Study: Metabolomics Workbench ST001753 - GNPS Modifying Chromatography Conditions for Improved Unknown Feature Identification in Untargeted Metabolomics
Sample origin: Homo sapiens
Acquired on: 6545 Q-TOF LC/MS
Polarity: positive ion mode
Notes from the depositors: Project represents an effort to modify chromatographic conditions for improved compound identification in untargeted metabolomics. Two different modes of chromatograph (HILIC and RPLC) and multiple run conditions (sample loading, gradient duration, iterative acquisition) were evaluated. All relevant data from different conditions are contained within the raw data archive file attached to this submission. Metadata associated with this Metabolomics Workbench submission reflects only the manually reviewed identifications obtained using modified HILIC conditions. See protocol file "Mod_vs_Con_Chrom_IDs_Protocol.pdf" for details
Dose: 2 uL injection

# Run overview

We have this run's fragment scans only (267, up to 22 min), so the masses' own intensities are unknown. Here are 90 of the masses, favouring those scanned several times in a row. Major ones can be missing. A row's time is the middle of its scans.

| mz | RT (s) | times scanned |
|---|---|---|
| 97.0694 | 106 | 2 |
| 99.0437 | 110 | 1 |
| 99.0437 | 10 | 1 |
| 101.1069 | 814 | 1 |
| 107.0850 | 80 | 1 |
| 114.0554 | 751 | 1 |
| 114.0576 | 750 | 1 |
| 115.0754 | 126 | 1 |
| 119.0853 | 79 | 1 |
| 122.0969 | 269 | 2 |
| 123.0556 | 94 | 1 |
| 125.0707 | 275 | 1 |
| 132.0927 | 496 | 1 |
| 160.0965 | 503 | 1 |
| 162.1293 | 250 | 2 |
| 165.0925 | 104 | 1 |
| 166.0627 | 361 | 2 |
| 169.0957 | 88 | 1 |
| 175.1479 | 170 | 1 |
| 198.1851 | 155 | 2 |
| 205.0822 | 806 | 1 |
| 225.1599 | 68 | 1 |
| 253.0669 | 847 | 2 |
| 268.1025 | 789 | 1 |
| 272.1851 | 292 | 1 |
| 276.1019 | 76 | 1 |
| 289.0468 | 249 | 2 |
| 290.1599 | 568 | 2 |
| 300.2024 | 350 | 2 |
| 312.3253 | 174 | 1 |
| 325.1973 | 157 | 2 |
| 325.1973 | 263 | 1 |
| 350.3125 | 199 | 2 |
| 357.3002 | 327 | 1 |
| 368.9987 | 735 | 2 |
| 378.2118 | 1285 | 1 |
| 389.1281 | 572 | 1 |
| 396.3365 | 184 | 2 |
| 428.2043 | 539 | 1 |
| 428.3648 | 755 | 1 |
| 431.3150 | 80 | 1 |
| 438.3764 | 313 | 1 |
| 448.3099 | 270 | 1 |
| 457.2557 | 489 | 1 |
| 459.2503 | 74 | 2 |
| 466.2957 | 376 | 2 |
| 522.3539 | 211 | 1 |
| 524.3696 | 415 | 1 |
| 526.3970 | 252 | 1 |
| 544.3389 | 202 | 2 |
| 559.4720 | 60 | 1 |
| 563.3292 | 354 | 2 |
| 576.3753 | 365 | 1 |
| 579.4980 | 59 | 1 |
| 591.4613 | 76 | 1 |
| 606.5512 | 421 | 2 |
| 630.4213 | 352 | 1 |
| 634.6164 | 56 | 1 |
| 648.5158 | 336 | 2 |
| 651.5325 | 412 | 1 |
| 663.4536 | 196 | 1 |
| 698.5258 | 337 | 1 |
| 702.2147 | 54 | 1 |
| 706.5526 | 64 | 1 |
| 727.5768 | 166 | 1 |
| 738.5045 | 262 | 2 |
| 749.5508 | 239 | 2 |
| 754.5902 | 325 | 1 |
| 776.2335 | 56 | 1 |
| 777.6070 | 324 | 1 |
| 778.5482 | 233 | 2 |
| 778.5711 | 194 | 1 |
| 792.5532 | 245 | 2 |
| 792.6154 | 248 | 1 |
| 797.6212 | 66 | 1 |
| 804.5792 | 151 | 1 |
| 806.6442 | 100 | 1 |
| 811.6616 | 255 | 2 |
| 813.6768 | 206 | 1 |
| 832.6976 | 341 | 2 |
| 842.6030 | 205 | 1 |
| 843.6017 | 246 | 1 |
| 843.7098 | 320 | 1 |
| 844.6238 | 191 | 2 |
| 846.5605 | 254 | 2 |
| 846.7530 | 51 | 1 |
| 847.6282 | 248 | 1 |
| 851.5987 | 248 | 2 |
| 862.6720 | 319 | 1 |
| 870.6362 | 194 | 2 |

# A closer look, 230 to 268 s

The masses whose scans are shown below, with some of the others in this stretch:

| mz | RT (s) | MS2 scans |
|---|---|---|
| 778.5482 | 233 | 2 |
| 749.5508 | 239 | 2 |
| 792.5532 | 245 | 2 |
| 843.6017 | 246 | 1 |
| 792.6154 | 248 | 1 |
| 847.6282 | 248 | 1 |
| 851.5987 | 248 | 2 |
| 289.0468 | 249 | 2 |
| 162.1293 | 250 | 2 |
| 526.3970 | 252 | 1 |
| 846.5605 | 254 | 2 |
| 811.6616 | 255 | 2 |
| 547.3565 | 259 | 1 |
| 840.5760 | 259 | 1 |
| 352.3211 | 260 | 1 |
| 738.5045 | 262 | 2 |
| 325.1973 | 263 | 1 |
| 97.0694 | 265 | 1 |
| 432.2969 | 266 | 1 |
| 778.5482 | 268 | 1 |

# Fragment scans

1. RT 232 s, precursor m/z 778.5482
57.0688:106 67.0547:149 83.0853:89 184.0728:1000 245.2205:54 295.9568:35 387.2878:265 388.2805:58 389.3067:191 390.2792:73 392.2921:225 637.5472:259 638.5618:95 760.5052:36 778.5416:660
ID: By mass alone: 83.0853 C6H11+, 67.0547 C5H7+, 57.0688 C4H9+.

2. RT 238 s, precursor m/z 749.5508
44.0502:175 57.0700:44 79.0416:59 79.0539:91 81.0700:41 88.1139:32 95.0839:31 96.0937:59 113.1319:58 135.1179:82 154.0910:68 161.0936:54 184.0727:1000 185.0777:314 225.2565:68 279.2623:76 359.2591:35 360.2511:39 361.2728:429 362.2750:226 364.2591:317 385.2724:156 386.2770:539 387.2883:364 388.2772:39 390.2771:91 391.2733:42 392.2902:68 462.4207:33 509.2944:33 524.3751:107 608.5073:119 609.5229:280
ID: By mass alone: 113.1319 C8H17+, 79.0539 C6H7+, 44.0502 C2H6N+.

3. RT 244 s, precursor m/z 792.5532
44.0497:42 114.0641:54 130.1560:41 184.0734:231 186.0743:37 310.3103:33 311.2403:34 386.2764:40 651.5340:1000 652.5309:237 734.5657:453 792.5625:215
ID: Composition C45H79NO8P+; not identified further. Class: Glycerophospholipids.
Assigned peaks:
m/z 44.0497 C2H6N+
m/z 184.0734 C5H15NO4P+
m/z 651.5340 C43H71O4+

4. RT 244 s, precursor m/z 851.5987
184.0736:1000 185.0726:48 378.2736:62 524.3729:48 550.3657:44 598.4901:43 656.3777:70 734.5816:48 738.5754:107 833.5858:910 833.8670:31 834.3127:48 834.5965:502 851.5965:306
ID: Tentatively the lipid PC 40:6;O (C48H84NO9P, [M+H]+). The selected precursor is its M+1 isotope peak.

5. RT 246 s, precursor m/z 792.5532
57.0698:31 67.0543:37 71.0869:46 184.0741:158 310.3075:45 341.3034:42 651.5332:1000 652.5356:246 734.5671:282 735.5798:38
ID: Composition C45H79NO8P+; not identified further. Class: Glycerophospholipids.
Assigned peaks:
m/z 341.3034 C21H41O3+
m/z 651.5332 C43H71O4+

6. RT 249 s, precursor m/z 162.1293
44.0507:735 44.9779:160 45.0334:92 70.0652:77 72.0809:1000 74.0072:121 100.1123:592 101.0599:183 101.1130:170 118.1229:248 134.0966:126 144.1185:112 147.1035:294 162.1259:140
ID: Losses from the precursor: H2O to 144.1185, C2H4 to 134.0966. By mass alone: 134.0966 C9H12N+, 72.0809 C4H10N+, 70.0652 C4H8N+.

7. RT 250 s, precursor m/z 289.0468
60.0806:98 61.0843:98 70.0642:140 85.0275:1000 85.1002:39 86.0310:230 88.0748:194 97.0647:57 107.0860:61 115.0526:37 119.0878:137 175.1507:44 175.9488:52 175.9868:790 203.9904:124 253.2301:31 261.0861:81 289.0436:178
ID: By mass alone: 107.0860 C8H11+, 88.0748 C4H10NO+, 70.0642 C4H8N+, 60.0806 C3H10N+.

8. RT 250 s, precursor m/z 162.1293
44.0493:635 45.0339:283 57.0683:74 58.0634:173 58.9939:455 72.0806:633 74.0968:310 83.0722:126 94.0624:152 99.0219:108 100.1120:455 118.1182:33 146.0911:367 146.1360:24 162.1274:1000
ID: By mass alone: 100.1120 C6H14N+, 72.0806 C4H10N+, 44.0493 C2H6N+.

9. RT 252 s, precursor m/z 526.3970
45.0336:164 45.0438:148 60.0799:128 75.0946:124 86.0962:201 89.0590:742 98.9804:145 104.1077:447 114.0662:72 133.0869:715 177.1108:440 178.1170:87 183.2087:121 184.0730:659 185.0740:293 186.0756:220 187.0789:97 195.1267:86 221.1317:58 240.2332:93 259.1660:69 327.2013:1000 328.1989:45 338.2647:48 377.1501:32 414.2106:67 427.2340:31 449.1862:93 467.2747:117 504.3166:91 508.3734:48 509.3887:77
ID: By mass alone: 104.1077 C5H14NO+, 89.0590 C4H9O2+, 86.0962 C5H12N+, 60.0799 C3H10N+, 45.0336 C2H5O+. Commonly read as 104.1077 (choline), 89.0590 (polyethylene glycol unit), though other structures fit. Ranked ion formulas (unconfirmed): C26H56NO9+ 0.14.

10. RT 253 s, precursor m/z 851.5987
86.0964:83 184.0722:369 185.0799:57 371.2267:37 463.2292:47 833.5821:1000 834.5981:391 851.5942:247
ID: Losses from the precursor: H2O to 833.5821. By mass alone: 86.0964 C5H12N+.

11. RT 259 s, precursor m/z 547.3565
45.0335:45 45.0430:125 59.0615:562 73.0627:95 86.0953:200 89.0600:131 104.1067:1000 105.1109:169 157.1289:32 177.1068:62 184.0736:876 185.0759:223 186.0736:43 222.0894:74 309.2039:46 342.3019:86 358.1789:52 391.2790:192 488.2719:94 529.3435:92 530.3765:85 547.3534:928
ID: By mass alone: 104.1067 C5H14NO+, 89.0600 C4H9O2+, 86.0953 C5H12N+. Commonly read as 104.1067 (choline), though other structures fit.

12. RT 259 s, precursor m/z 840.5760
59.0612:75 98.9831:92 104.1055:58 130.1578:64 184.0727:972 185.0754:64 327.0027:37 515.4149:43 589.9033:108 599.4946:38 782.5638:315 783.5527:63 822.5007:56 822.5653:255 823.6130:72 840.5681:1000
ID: Tentatively the lipid PC 38:5;O2 (C46H82NO10P, [M+H]+).
Assigned peaks:
m/z 98.9831 H4O4P+
m/z 130.1578 C8H20N+
m/z 184.0727 C5H15NO4P+
m/z 782.5638 C44H81NO8P+ (C2H2O2 lost)
m/z 783.5527 C44H80O9P+ (C2H3NO lost)
m/z 822.5653 C46H81NO9P+ (H2O lost)
m/z 840.5681 C46H83NO10P+ (precursor)

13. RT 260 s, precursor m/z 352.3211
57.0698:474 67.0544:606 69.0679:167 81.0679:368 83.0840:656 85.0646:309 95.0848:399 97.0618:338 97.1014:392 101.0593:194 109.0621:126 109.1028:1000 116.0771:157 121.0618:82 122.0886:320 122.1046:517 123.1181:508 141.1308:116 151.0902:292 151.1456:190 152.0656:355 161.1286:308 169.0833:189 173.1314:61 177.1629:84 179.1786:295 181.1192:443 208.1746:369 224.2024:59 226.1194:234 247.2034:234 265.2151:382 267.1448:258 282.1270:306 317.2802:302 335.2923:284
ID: Composition C22H42NO2+; not identified further. Some main peaks are unassigned, so the spectrum may be mixed.

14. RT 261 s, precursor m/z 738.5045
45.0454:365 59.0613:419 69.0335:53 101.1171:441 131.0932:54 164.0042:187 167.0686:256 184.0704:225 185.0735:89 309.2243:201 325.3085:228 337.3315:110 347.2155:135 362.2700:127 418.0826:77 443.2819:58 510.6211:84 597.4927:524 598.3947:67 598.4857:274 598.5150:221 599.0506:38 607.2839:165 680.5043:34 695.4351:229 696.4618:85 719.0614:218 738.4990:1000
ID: Precursor ion composition C41H73NO8P+; no structure assigned.
Assigned peaks:
m/z 69.0335 C4H5O+
m/z 325.3085 C21H41O2+
m/z 362.2700 C22H36NO3+
m/z 443.2819 C27H39O5+
m/z 598.3947 C33H59O7P+•
m/z 696.4618 C38H67NO8P+ (C3H6 lost)
m/z 738.4990 C41H73NO8P+ (precursor)

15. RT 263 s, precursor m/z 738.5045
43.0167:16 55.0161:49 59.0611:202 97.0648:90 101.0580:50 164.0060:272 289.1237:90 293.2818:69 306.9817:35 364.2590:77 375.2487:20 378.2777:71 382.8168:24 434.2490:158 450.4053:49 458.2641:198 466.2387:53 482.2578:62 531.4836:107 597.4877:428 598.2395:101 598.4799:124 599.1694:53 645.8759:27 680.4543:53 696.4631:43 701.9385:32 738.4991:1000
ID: Tentatively the lipid PE 34:2 (C39H74NO8P, [M+Na]+).
Assigned peaks:
m/z 55.0161 CH4NaO+
m/z 97.0648 C6H9O+
m/z 375.2487 C21H36NaO4+
m/z 738.4991 C39H74NNaO8P+ (precursor)

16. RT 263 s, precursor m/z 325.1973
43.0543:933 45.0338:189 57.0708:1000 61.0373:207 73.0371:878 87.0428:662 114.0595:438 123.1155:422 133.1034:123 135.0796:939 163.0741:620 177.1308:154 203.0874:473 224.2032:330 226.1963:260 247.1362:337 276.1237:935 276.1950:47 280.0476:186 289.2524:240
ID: By mass alone: 87.0428 C4H7O2+, 57.0708 C4H9+, 45.0338 C2H5O+, 43.0543 C3H7+.

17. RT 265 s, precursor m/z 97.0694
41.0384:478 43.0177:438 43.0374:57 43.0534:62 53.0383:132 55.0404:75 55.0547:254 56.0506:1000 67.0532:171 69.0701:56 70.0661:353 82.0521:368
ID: No confident match or formula.

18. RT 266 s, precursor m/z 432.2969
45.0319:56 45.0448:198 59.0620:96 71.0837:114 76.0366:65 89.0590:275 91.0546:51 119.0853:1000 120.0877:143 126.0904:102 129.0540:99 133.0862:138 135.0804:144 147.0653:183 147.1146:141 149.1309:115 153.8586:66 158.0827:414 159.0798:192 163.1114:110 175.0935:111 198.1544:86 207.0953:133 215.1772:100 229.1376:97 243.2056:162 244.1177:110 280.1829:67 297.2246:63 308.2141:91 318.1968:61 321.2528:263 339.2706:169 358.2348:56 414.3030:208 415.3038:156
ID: By mass alone: 119.0853 C9H11+, 91.0546 C7H7+, 89.0590 C4H9O2+. Commonly read as 89.0590 (polyethylene glycol unit), though other structures fit.

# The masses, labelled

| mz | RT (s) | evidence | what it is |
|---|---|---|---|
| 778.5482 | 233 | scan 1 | unknown |
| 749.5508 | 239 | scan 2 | unknown |
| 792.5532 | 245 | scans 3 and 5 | C45H79NO8P+ |
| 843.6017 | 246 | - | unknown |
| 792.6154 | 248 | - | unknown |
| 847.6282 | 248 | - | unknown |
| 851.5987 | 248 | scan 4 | perhaps an isotope peak of C48H85NO9P+ |
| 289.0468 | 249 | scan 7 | unknown |
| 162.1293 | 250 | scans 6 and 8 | unknown |
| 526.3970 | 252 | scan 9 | unknown |
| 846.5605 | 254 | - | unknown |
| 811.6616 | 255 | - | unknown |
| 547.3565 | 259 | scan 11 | unknown |
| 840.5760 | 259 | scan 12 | tentatively PC 38:5;O2, C46H82NO10P [M+H]+ |
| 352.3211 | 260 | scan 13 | probably C22H42NO2+ (the spectrum may be mixed) |
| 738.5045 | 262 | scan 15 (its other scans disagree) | tentatively PE 34:2, C39H74NO8P [M+Na]+ |
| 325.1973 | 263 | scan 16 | unknown |
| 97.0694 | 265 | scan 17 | unknown |
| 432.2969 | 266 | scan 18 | unknown |
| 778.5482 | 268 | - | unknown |